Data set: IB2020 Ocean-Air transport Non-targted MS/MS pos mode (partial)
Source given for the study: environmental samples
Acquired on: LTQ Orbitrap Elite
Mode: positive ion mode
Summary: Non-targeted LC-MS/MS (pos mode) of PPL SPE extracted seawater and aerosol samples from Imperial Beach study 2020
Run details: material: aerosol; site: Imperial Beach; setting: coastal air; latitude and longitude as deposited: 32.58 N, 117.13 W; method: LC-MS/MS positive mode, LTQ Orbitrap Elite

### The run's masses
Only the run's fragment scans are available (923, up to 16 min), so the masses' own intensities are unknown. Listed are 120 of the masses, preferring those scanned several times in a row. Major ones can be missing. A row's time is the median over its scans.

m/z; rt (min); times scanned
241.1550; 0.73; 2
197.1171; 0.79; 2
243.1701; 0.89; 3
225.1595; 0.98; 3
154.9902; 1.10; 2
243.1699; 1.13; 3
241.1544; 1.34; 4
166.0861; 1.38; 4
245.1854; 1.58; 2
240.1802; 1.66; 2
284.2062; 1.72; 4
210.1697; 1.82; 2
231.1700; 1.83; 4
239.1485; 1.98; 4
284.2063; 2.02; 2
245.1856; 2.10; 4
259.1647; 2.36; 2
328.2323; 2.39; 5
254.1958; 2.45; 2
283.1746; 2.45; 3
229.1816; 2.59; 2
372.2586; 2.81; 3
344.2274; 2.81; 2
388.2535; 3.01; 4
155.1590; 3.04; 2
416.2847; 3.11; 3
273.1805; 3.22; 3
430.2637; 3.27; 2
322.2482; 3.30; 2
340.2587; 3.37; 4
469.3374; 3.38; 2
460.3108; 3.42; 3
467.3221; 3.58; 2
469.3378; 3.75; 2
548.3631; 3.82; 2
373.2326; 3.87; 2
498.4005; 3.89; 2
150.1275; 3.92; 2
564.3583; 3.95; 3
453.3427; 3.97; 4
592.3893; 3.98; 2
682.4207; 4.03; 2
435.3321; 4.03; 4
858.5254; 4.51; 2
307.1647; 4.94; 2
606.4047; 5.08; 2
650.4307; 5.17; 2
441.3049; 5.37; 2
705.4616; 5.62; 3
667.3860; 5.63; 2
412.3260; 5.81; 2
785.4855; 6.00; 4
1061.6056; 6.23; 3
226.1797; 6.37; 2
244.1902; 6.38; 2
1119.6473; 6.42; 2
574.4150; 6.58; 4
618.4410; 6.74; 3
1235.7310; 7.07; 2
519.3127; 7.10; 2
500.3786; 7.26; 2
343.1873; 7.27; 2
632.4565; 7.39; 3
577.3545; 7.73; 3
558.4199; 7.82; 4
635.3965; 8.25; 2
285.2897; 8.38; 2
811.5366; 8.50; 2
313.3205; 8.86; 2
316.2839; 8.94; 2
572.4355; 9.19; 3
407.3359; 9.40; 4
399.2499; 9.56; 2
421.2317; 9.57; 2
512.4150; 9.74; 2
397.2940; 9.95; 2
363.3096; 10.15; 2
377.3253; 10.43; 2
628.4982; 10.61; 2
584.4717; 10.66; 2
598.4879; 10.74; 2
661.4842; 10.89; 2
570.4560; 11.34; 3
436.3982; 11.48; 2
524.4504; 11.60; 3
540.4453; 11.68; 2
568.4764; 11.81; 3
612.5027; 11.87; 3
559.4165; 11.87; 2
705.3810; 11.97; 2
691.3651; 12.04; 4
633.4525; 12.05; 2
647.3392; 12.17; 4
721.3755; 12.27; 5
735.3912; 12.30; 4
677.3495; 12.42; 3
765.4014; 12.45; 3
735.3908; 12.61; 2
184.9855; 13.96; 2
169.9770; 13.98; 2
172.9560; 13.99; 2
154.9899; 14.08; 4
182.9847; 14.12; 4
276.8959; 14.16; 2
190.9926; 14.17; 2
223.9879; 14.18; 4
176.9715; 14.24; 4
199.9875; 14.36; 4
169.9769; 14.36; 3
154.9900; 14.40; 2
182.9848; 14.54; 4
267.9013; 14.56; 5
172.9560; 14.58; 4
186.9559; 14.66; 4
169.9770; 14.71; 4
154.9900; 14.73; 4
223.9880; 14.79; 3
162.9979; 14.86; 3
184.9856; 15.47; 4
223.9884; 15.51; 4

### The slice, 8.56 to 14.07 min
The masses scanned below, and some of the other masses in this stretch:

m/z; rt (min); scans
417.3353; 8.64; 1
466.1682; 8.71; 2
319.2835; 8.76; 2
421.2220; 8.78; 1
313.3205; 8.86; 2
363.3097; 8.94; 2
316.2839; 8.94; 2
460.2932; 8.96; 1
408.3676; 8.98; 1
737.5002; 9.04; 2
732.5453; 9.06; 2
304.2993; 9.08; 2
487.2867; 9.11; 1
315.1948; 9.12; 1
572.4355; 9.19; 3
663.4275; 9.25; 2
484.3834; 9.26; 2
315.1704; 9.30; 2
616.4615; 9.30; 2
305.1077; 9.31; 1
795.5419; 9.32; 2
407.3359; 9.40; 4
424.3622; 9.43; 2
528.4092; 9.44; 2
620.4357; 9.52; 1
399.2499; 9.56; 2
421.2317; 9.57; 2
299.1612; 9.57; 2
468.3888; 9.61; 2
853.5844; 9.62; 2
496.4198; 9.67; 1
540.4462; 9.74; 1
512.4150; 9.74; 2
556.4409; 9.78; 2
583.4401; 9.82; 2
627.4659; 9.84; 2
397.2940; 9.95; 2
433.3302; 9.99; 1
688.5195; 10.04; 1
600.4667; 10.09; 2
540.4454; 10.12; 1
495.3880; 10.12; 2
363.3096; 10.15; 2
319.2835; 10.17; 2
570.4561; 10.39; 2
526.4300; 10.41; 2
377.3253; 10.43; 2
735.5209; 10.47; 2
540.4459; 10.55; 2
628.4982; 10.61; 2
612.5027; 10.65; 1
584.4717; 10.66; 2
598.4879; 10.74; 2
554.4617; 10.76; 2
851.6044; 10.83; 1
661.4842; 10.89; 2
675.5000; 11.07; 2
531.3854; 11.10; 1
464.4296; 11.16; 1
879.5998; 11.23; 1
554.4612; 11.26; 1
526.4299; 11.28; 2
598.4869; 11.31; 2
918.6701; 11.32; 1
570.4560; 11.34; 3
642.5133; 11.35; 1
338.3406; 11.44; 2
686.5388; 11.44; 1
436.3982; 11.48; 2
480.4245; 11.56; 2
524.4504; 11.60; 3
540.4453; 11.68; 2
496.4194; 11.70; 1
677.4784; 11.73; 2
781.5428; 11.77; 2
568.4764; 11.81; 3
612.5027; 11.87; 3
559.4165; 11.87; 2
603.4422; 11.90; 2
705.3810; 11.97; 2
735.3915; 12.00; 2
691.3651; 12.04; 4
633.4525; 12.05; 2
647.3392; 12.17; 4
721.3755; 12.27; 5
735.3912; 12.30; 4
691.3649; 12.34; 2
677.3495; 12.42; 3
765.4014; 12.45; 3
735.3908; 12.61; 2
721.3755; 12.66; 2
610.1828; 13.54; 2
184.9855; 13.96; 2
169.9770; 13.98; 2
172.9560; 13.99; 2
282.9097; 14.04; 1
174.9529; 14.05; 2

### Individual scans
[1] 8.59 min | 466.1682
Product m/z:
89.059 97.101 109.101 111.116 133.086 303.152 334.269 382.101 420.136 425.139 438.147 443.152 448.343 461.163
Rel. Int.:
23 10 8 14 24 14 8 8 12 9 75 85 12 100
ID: By mass alone: 111.116 C8H15+, 109.101 C8H13+, 97.101 C7H13+, 89.059 C4H9O2+. Possible markers: 89.059 (polyethylene glycol unit). Formula: undetermined. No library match.

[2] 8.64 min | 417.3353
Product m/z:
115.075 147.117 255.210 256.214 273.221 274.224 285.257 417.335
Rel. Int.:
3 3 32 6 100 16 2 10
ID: C27H44O3, seen as [M+H]+. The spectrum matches Tigogenin, CC1CCC2(OC1)OC1CC3C4CCC5CC(O)CCC5(C)C4CCC3(C)C1C2C (MSI level 2).
Annotated peaks: 115.075 C6H11O2+ | 147.117 C11H15+ | 255.210 C19H27+ | 273.221 C19H29O+ | 285.257 C21H33+ | 417.335 precursor

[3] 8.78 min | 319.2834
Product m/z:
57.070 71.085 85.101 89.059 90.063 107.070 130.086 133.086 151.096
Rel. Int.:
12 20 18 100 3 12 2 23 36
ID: Triethylene Glycol Monododecyl Ether, C18H38O4, [M+H]+, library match (level 2). SMILES CCCCCCCCCCCCOCCOCCOCCO The spectrum does not place double bonds or branches.
Annotated peaks: 57.070 C4H9+ | 71.085 C5H11+ | 85.101 C6H13+ | 107.070 C4H11O3+ | 151.096 C6H15O4+

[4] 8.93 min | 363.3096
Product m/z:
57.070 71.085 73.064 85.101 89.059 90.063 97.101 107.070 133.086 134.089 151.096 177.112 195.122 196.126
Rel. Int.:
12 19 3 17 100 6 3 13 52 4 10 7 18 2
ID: Putatively 3,6,9,12-Tetraoxatetracosan-1-ol (C20H42O5, [M+H]+): CCCCCCCCCCCCOCCOCCOCCOCCO Chain isomers are possible.
Annotated peaks: 57.070 C4H9+ | 71.085 C5H11+ | 73.064 C4H9O+ | 85.101 C6H13+ | 97.101 C7H13+ | 107.070 C4H11O3+ | 151.096 C6H15O4+ | 195.122 C8H19O5+

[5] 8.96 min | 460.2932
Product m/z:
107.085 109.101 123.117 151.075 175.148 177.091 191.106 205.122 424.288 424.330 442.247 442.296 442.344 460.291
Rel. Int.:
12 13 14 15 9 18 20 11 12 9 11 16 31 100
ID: Tentative composition C20H46NO8S+. The call may need more than this one scan. Estimated probability 0.69.
Annotated peaks: 107.085 C8H11+ | 109.101 C8H13+ | 123.117 C9H15+ | 151.075 C9H11O2+ | 175.148 C13H19+ | 177.091 C11H13O2+ | 191.106 C12H15O2+ | 205.122 C13H17O2+ | 460.291 precursor
Structure candidates for C20H42O8S [M+NH4]+, most likely first: CCCCCCCCCCCCOCCOCCOCCOCCOS(=O)(=O)O (0.34) | something else (0.66)

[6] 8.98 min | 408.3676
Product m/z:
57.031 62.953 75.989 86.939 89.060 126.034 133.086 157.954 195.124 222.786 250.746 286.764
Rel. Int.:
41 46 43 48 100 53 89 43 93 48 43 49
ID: Tentative composition C22H50NO5+.

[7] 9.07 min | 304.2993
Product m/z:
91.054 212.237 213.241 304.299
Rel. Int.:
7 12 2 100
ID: [M]+ of C21H38N: Benzododecinium, CCCCCCCCCCCC[N+](C)(C)Cc1ccccc1, or an isomer much like it. Estimated probability 0.96.
Annotated peaks: 91.054 C7H7+ | 212.237 C14H30N+ | 304.299 precursor

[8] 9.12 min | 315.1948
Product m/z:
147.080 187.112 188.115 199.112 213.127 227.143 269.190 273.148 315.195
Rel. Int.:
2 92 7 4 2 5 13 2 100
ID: [M+H]+ of 1,4a-dimethyl-9-oxo-7-propan-2-yl-3,4,10,10a-tetrahydro-2H-phenanthrene-1-carboxylic acid (C20H26O3); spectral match. CC(C)c1ccc2c(c1)C(=O)CC1C(C)(C(=O)O)CCCC21C. Class: Prenol lipids.
Annotated peaks: 147.080 C10H11O+ | 187.112 C13H15O+ | 199.112 C14H15O+ | 213.127 C15H17O+ | 227.143 C16H19O+ | 269.190 C19H25O+ | 273.148 C17H21O3+ | 315.195 precursor

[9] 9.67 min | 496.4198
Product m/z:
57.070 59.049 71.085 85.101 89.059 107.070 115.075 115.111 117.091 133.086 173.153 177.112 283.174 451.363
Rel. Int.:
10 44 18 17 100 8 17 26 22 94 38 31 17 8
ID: Tentatively 3,6,9,12,15,18-Hexaoxadotriacontan-1-ol, CCCCCCCCCCCCCCOCCOCCOCCOCCOCCOCCO or a related isomer (C26H54O7, [M+NH4]+). Estimated probability 0.52. Likely class: Organooxygen compounds.
Annotated peaks: 57.070 C4H9+ | 59.049 C3H7O+ | 71.085 C5H11+ | 85.101 C6H13+ | 107.070 C4H11O3+ | 115.075 C6H11O2+ | 115.111 C7H15O+ | 117.091 C6H13O2+ | 173.153 C10H21O2+ | 283.174 C12H27O7+ | 451.363 C24H51O7+

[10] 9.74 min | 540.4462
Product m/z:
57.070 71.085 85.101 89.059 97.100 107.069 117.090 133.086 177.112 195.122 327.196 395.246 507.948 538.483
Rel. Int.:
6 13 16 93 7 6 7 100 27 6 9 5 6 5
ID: Tentatively CCCCCCCCCCCCCCOCCOCCOCCOCCOCCOCCOCCO or a related isomer (C28H58O8, [M+NH4]+). Estimated probability 0.56. Likely class: Organooxygen compounds.
Annotated peaks: 57.070 C4H9+ | 71.085 C5H11+ | 85.101 C6H13+ | 97.100 C7H13+ | 107.069 C4H11O3+ | 117.090 C6H13O2+ | 195.122 C8H19O5+

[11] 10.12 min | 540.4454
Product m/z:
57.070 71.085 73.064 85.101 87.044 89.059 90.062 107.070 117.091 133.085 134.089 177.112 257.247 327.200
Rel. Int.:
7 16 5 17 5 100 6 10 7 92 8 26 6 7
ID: Tentatively CCCCCCCCCCCCCCOCCOCCOCCOCCOCCOCCOCCO or a related isomer (C28H58O8, [M+NH4]+). Estimated probability 0.52. Likely class: Organooxygen compounds.
Annotated peaks: 57.070 C4H9+ | 71.085 C5H11+ | 73.064 C4H9O+ | 85.101 C6H13+ | 87.044 C4H7O2+ | 107.070 C4H11O3+ | 117.091 C6H13O2+ | 257.247 C16H33O2+ | 327.200 C14H31O8+
Structure candidates for C28H58O8 [M+NH4]+, most likely first: CCCCCCCCCCCCCCOCCOCCOCCOCCOCCOCCOCCO (0.32) | something else (0.68)

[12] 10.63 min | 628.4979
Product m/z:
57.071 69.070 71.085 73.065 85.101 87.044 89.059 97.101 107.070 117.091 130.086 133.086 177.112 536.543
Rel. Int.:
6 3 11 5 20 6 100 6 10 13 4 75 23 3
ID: C32H70NO10+; most likely C32H66O10 as [M+NH4]+. No structure assigned. Estimated probability 0.96.
Annotated peaks: 57.071 C4H9+ | 71.085 C5H11+ | 73.065 C4H9O+ | 85.101 C6H13+ | 87.044 C4H7O2+ | 89.059 C4H9O2+ | 97.101 C7H13+ | 107.070 C4H11O3+ | 117.091 C6H13O2+ | 177.112 C8H17O4+

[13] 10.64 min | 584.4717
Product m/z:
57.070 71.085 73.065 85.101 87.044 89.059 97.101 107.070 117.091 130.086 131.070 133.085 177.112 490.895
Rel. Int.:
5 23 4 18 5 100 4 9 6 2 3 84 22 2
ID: Tentatively CCCCCCCCCCCCCCOCCOCCOCCOCCOCCOCCOCCOCCO or a related isomer (C30H62O9, [M+NH4]+). Estimated probability 0.53. Likely class: Organooxygen compounds.
Annotated peaks: 57.070 C4H9+ | 71.085 C5H11+ | 73.065 C4H9O+ | 85.101 C6H13+ | 87.044 C4H7O2+ | 89.059 C4H9O2+ | 97.101 C7H13+ | 107.070 C4H11O3+ | 117.091 C6H13O2+ | 177.112 C8H17O4+
Structure candidates for C30H62O9 [M+NH4]+, most likely first: CCCCCCCCCCCCCCOCCOCCOCCOCCOCCOCCOCCOCCO (0.43) | something else (0.57)

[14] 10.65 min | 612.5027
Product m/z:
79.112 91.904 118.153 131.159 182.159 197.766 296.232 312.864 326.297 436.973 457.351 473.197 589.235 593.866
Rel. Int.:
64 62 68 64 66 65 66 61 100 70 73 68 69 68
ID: Ion formula C32H70NO9+; adduct and structure open. This scan alone may not settle the call. Much of the strong signal is not assigned to this ion.

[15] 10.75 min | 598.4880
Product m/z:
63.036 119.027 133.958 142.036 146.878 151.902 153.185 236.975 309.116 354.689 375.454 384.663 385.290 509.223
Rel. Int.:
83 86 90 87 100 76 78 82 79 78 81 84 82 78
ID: Ion formula C31H68NO9+; adduct and structure open. This scan alone may not settle the call.

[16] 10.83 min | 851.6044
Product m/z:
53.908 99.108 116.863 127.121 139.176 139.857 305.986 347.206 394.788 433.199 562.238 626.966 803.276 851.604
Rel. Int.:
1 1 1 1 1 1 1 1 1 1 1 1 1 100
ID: Tentative composition C43H88NaO14+. This ion alone may not settle the call.

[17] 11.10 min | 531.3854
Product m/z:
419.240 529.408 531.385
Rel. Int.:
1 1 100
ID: Ion formula C27H56NaO8+; adduct and structure open. This ion alone may not settle the call.

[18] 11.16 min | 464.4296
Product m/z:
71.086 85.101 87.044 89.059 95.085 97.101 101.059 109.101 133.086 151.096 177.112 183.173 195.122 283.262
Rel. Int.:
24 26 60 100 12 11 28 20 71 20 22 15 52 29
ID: By mass alone: 151.096 C6H15O4+, 109.101 C8H13+, 101.059 C5H9O2+, 97.101 C7H13+, 95.085 C7H11+, 89.059 C4H9O2+, 87.044 C4H7O2+, 85.101 C6H13+, 71.086 C5H11+. Possible markers: 89.059 (polyethylene glycol unit). Formula: undetermined. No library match.

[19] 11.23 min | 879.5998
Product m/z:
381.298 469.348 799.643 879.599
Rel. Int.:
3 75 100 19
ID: Tentative composition C44H88NaO15+. This ion alone may not settle the call. Much of the strong signal is not assigned to this ion.

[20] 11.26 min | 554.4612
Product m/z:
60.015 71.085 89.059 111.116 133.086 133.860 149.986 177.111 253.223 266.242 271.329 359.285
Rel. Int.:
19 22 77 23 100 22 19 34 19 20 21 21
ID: Tentatively CCCCCCCCCCCCCCCOCCOCCOCCOCCOCCOCCOCCO or a related isomer (C29H60O8, [M+NH4]+). Estimated probability 0.51.
Annotated peaks: 71.085 C5H11+ | 111.116 C8H15+
Structure candidates for C29H60O8 [M+NH4]+, most likely first: CCCCCCCCCCCCCCCOCCOCCOCCOCCOCCOCCOCCO (0.30) | CCCCCCCCCCOCCOCCOCCOCCOCCOCCOCCOCCCCC (0.18) | CCCCCCCCOCCOCCOCCOCCOCCOCCOCCOCCCCCCC (0.05) | CCCCCCCCC(CCCCCC)OCCOCCOCCOCCOCCOCCOCCO (0.03) | something else (0.44)

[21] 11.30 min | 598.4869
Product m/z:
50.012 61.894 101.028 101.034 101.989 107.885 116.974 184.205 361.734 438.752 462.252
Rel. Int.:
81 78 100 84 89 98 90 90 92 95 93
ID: Ion formula C31H68NO9+; adduct and structure open. This scan alone may not settle the call.

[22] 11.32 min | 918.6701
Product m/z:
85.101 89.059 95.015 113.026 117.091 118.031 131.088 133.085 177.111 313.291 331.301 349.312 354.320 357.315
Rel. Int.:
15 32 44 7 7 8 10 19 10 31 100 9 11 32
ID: Tentative composition C46H96NO16+. The call may need more than this one scan.

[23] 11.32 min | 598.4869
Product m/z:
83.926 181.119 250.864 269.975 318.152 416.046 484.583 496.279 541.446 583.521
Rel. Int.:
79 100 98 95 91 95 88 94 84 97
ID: Ion formula C31H68NO9+; adduct and structure open. This scan alone may not settle the call.

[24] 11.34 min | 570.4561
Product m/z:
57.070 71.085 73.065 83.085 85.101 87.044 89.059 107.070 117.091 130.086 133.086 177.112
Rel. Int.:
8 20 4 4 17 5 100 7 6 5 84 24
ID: Tentatively CCCCCCCCCCCCCOCCOCCOCCOCCOCCOCCOCCOCCO or a related isomer (C29H60O9, [M+NH4]+). Estimated probability 0.52. Likely class: Organooxygen compounds.
Annotated peaks: 57.070 C4H9+ | 71.085 C5H11+ | 73.065 C4H9O+ | 85.101 C6H13+ | 87.044 C4H7O2+ | 89.059 C4H9O2+ | 107.070 C4H11O3+ | 117.091 C6H13O2+ | 177.112 C8H17O4+
Structure candidates for C29H60O9 [M+NH4]+, most likely first: CCCCCCCCCCCCCOCCOCCOCCOCCOCCOCCOCCOCCO (0.26) | CC(C)CCCCCCCCCCOCCOCCOCCOCCOCCOCCOCCOCCO (0.10) | something else (0.64)

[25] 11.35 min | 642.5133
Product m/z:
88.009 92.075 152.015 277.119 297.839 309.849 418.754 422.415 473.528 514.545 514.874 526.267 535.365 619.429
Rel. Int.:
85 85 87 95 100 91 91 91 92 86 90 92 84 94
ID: Ion formula C33H72NO10+; adduct and structure open. This scan alone may not settle the call.

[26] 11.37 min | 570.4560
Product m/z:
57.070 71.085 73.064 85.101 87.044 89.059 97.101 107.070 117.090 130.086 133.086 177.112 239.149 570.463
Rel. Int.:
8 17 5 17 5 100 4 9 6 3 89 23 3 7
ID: Tentatively CCCCCCCCCCCCCOCCOCCOCCOCCOCCOCCOCCOCCO or a related isomer (C29H60O9, [M+NH4]+). Estimated probability 0.52. Likely class: Organooxygen compounds.
Annotated peaks: 57.070 C4H9+ | 71.085 C5H11+ | 73.064 C4H9O+ | 85.101 C6H13+ | 87.044 C4H7O2+ | 89.059 C4H9O2+ | 107.070 C4H11O3+ | 117.090 C6H13O2+ | 177.112 C8H17O4+
Structure candidates for C29H60O9 [M+NH4]+, most likely first: CCCCCCCCCCCCCOCCOCCOCCOCCOCCOCCOCCOCCO (0.27) | CC(C)CCCCCCCCCCOCCOCCOCCOCCOCCOCCOCCOCCO (0.10) | something else (0.63)

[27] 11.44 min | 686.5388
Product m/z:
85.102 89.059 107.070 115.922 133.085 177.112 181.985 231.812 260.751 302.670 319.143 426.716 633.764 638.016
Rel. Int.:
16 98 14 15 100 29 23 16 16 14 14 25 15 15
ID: By mass alone: 107.070 C4H11O3+, 89.059 C4H9O2+. Possible markers: 89.059 (polyethylene glycol unit). Formula: undetermined. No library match.

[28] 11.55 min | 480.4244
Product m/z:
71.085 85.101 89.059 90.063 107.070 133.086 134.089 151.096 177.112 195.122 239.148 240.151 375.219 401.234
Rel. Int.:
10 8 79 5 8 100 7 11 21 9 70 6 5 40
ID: Tentatively 2-[2-[2-[2-(2-hexadecoxyethoxy)ethoxy]ethoxy]ethoxy]ethanol, CCCCCCCCCCCCCCCCOCCOCCOCCOCCOCCO or a related isomer (C26H54O6, [M+NH4]+). Estimated probability 0.54.
Annotated peaks: 71.085 C5H11+ | 85.101 C6H13+ | 107.070 C4H11O3+ | 151.096 C6H15O4+ | 195.122 C8H19O5+ | 239.148 C10H23O6+

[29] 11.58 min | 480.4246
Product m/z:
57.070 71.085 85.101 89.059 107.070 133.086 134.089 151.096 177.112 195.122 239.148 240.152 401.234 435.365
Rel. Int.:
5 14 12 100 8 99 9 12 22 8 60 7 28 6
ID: Tentatively 2-[2-[2-[2-(2-hexadecoxyethoxy)ethoxy]ethoxy]ethoxy]ethanol, CCCCCCCCCCCCCCCCOCCOCCOCCOCCOCCO or a related isomer (C26H54O6, [M+NH4]+). Estimated probability 0.56.
Annotated peaks: 57.070 C4H9+ | 71.085 C5H11+ | 85.101 C6H13+ | 107.070 C4H11O3+ | 151.096 C6H15O4+ | 195.122 C8H19O5+ | 239.148 C10H23O6+

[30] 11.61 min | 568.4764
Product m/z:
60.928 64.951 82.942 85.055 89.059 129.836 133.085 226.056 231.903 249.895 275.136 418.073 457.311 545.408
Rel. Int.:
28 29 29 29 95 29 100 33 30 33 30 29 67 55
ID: Ion formula C30H66NO8+; adduct and structure open. This scan alone may not settle the call.

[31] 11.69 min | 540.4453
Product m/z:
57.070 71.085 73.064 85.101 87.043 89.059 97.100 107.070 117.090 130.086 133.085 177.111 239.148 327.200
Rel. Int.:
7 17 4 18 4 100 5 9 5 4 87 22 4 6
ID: Tentatively CCCCCCCCCCCCCCOCCOCCOCCOCCOCCOCCOCCO or a related isomer (C28H58O8, [M+NH4]+). Estimated probability 0.52. Likely class: Organooxygen compounds.
Annotated peaks: 57.070 C4H9+ | 71.085 C5H11+ | 85.101 C6H13+ | 97.100 C7H13+ | 107.070 C4H11O3+ | 117.090 C6H13O2+ | 327.200 C14H31O8+
Structure candidates for C28H58O8 [M+NH4]+, most likely first: CCCCCCCCCCCCCCOCCOCCOCCOCCOCCOCCOCCO (0.32) | something else (0.68)

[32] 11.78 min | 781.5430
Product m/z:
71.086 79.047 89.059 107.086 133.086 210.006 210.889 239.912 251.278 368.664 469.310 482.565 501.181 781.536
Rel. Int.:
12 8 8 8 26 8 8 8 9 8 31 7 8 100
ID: By mass alone: 89.059 C4H9O2+, 71.086 C5H11+. Possible markers: 89.059 (polyethylene glycol unit). Formula: undetermined. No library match.

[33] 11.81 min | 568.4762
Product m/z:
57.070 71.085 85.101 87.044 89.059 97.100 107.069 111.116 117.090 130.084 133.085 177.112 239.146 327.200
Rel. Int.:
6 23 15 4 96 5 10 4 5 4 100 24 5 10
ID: Tentatively CCCCCCCCCCCCCCCCOCCOCCOCCOCCOCCOCCOCCO or a related isomer (C30H62O8, [M+NH4]+). Estimated probability 0.67. Likely class: Organooxygen compounds.
Annotated peaks: 57.070 C4H9+ | 71.085 C5H11+ | 85.101 C6H13+ | 97.100 C7H13+ | 107.069 C4H11O3+ | 117.090 C6H13O2+ | 327.200 C14H31O8+

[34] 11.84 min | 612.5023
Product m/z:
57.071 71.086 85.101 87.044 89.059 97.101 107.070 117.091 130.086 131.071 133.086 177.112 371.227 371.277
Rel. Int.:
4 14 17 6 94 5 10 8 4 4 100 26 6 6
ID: Tentatively CCCCCCCCCCCCCCCCOCCOCCOCCOCCOCCOCCOCCOCCO or a related isomer (C32H66O9, [M+NH4]+). Estimated probability 0.69.
Annotated peaks: 71.086 C5H11+ | 85.101 C6H13+ | 87.044 C4H7O2+ | 97.101 C7H13+ | 107.070 C4H11O3+ | 117.091 C6H13O2+ | 371.227 C16H35O9+

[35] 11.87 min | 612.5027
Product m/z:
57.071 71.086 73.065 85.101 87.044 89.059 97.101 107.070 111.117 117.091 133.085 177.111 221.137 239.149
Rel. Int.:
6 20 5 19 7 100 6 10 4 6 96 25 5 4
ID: Tentatively CCCCCCCCCCCCCCCCOCCOCCOCCOCCOCCOCCOCCOCCO or a related isomer (C32H66O9, [M+NH4]+). Estimated probability 0.69. Likely class: Organooxygen compounds.
Annotated peaks: 71.086 C5H11+ | 73.065 C4H9O+ | 85.101 C6H13+ | 87.044 C4H7O2+ | 97.101 C7H13+ | 107.070 C4H11O3+ | 111.117 C8H15+ | 117.091 C6H13O2+ | 239.149 C10H23O6+

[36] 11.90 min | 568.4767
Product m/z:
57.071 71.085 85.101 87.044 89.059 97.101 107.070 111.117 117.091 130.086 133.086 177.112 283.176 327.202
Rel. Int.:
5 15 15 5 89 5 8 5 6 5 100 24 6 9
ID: Tentatively CCCCCCCCCCCCCCCCOCCOCCOCCOCCOCCOCCOCCO or a related isomer (C30H62O8, [M+NH4]+). Estimated probability 0.67. Likely class: Organooxygen compounds.
Annotated peaks: 71.085 C5H11+ | 85.101 C6H13+ | 87.044 C4H7O2+ | 97.101 C7H13+ | 107.070 C4H11O3+ | 111.117 C8H15+ | 117.091 C6H13O2+

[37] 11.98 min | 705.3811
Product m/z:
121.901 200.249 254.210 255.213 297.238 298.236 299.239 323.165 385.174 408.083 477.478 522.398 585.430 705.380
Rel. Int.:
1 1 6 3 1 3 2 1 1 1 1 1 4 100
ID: Tentative composition C36H58NaO12+. This scan alone may not settle the call.

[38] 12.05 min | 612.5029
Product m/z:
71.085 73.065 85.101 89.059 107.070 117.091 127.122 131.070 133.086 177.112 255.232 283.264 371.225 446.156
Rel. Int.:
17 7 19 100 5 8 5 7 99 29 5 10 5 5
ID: Tentatively CCCCCCCCCCCCCCCCOCCOCCOCCOCCOCCOCCOCCOCCO or a related isomer (C32H66O9, [M+NH4]+). Estimated probability 0.67. Likely class: Organooxygen compounds.
Annotated peaks: 71.085 C5H11+ | 73.065 C4H9O+ | 85.101 C6H13+ | 107.070 C4H11O3+ | 117.091 C6H13O2+ | 131.070 C6H11O3+ | 371.225 C16H35O9+

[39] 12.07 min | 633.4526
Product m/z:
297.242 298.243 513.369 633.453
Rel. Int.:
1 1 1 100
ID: Tentative composition C32H66NaO10+. This ion alone may not settle the call.

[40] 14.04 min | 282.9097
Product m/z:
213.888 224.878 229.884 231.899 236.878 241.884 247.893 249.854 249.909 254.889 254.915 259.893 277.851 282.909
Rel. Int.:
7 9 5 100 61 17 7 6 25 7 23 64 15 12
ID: Reads as inorganic or metal-containing ion. Estimated probability 0.80.

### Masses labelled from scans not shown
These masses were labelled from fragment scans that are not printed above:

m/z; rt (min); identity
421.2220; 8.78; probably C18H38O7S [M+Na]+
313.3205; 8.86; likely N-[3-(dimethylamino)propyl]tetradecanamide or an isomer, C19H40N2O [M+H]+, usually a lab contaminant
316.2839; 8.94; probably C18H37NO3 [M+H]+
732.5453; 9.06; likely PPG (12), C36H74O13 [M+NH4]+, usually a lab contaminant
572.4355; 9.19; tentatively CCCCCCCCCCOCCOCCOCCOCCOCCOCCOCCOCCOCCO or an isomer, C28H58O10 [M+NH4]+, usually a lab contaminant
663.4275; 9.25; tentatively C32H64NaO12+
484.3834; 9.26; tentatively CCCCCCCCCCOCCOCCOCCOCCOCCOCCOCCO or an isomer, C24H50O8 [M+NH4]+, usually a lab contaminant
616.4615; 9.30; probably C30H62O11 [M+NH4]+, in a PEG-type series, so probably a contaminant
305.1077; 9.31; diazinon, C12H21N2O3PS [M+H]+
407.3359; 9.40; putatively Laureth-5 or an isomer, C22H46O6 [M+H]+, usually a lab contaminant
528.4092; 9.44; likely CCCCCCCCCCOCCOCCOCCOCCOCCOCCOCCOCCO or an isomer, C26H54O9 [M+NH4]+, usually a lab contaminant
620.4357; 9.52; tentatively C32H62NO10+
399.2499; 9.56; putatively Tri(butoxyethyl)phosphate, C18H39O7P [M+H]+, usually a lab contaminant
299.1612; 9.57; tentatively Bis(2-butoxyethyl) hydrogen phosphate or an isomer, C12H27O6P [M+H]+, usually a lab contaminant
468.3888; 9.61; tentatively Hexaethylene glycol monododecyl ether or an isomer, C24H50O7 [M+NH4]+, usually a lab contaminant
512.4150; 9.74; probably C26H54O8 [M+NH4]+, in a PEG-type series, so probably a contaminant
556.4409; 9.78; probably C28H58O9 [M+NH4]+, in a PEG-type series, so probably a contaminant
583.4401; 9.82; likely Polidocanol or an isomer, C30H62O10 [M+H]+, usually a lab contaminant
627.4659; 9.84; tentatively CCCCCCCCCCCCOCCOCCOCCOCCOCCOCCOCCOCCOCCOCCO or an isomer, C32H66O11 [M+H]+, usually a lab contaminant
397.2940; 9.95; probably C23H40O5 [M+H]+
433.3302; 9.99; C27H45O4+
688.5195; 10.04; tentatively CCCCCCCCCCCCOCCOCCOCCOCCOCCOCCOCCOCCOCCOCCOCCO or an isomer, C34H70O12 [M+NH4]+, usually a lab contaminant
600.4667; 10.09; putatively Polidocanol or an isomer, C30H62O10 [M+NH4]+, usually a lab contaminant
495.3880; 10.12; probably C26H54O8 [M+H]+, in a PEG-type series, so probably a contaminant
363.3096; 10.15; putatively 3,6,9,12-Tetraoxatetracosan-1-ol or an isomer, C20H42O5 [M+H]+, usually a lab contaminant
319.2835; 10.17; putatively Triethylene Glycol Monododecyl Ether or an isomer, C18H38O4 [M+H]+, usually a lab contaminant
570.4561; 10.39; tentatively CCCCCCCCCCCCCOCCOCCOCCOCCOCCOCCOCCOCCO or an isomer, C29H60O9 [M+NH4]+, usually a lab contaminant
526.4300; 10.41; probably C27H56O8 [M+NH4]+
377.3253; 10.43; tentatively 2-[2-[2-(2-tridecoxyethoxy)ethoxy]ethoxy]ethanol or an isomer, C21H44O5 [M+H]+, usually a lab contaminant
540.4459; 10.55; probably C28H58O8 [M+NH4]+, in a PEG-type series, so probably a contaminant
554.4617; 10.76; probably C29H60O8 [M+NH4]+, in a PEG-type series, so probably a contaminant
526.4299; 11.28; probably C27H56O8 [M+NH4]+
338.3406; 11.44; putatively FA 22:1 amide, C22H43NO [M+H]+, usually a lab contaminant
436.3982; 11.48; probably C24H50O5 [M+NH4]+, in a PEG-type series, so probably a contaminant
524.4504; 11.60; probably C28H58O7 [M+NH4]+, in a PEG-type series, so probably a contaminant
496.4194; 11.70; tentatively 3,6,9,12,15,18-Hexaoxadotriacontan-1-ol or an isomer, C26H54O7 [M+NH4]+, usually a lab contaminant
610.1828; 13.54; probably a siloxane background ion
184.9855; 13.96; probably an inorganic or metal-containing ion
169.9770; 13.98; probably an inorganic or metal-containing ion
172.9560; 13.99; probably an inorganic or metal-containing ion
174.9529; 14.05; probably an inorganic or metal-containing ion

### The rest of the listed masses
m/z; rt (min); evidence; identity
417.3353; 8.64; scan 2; putatively Tigogenin, C27H44O3 [M+H]+
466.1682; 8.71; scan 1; not assigned
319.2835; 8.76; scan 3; putatively Triethylene Glycol Monododecyl Ether or an isomer, C18H38O4 [M+H]+, usually a lab contaminant
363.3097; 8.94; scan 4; putatively 3,6,9,12-Tetraoxatetracosan-1-ol or an isomer, C20H42O5 [M+H]+, usually a lab contaminant
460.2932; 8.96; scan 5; tentatively C20H46NO8S+
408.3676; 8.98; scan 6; tentatively C22H50NO5+
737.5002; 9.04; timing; probably [M+Na]+ of the molecule that gives 732.5453 (likely PPG (12)), usually a lab contaminant
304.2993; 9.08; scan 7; Benzododecinium or an isomer, C21H38N [M]+, usually a lab contaminant
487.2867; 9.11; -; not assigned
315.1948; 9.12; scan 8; putatively 1,4a-dimethyl-9-oxo-7-propan-2-yl-3,4,10,10a-tetrahydro-2H-phenanthrene-1-carboxylic acid, C20H26O3 [M+H]+
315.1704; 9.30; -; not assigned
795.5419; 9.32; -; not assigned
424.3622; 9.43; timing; probably [M+NH4]+ of the molecule that gives 407.3359 (putatively Laureth-5 or an isomer), usually a lab contaminant
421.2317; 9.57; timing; probably [M+Na]+ of the molecule that gives 399.2499 (putatively Tri(butoxyethyl)phosphate), usually a lab contaminant
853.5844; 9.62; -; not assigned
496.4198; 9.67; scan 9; tentatively 3,6,9,12,15,18-Hexaoxadotriacontan-1-ol or an isomer, C26H54O7 [M+NH4]+, usually a lab contaminant
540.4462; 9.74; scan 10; tentatively CCCCCCCCCCCCCCOCCOCCOCCOCCOCCOCCOCCO or an isomer, C28H58O8 [M+NH4]+, usually a lab contaminant
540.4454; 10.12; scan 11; tentatively CCCCCCCCCCCCCCOCCOCCOCCOCCOCCOCCOCCO or an isomer, C28H58O8 [M+NH4]+, usually a lab contaminant
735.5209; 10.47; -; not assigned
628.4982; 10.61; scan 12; probably C32H66O10 [M+NH4]+, in a PEG-type series, so probably a contaminant
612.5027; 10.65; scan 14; probably C32H70NO9+ (the spectrum may be mixed), in a PEG-type series, so probably a contaminant
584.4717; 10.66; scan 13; tentatively CCCCCCCCCCCCCCOCCOCCOCCOCCOCCOCCOCCOCCO or an isomer, C30H62O9 [M+NH4]+, usually a lab contaminant
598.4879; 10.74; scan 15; probably C31H68NO9+, in a PEG-type series, so probably a contaminant
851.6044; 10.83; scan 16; tentatively C43H88NaO14+
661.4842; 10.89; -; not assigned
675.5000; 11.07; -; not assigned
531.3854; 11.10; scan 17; probably C27H56NaO8+
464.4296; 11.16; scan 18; not assigned
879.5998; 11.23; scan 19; tentatively C44H88NaO15+ (the spectrum may be mixed)
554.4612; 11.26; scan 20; tentatively CCCCCCCCCCCCCCCOCCOCCOCCOCCOCCOCCOCCO or an isomer, C29H60O8 [M+NH4]+, usually a lab contaminant
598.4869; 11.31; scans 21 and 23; probably C31H68NO9+, in a PEG-type series, so probably a contaminant
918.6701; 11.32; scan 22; tentatively C46H96NO16+
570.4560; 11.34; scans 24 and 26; tentatively CCCCCCCCCCCCCOCCOCCOCCOCCOCCOCCOCCOCCO or an isomer, C29H60O9 [M+NH4]+, usually a lab contaminant
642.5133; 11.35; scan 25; probably C33H72NO10+, in a PEG-type series, so probably a contaminant
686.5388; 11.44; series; likely an ethoxylated polymer, in a series 44.026 Da apart in neutral mass
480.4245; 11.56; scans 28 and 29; tentatively 2-[2-[2-[2-(2-hexadecoxyethoxy)ethoxy]ethoxy]ethoxy]ethanol or an isomer, C26H54O6 [M+NH4]+, usually a lab contaminant
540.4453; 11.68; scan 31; tentatively CCCCCCCCCCCCCCOCCOCCOCCOCCOCCOCCOCCO or an isomer, C28H58O8 [M+NH4]+, usually a lab contaminant
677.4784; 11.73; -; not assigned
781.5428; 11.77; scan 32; not assigned
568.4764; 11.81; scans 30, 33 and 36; tentatively CCCCCCCCCCCCCCCCOCCOCCOCCOCCOCCOCCOCCO or an isomer, C30H62O8 [M+NH4]+, usually a lab contaminant
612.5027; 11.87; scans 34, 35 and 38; tentatively CCCCCCCCCCCCCCCCOCCOCCOCCOCCOCCOCCOCCOCCO or an isomer, C32H66O9 [M+NH4]+, usually a lab contaminant
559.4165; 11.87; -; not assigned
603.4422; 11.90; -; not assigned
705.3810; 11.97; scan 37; tentatively C36H58NaO12+
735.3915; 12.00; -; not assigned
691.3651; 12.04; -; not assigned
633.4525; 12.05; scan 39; tentatively C32H66NaO10+
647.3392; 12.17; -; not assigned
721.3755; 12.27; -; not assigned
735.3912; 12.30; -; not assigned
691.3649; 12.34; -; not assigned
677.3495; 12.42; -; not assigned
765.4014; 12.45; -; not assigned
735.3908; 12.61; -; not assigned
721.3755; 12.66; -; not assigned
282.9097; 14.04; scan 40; probably an inorganic or metal-containing ion

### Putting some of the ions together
- At 9.06 min, 2 masses probably come from one molecule, likely PPG (12) (C36H74O13), usually a lab contaminant: 732.5453 [M+NH4]+ and 737.5002 [M+Na]+.
- At 9.40 min, 2 masses probably come from one molecule, putatively Laureth-5 or an isomer (C22H46O6), usually a lab contaminant: 407.3359 [M+H]+ and 424.3622 [M+NH4]+.
- At 9.56 min, 2 masses probably come from one molecule, putatively Tri(butoxyethyl)phosphate (C18H39O7P), usually a lab contaminant: 399.2499 [M+H]+ and 421.2317 [M+Na]+.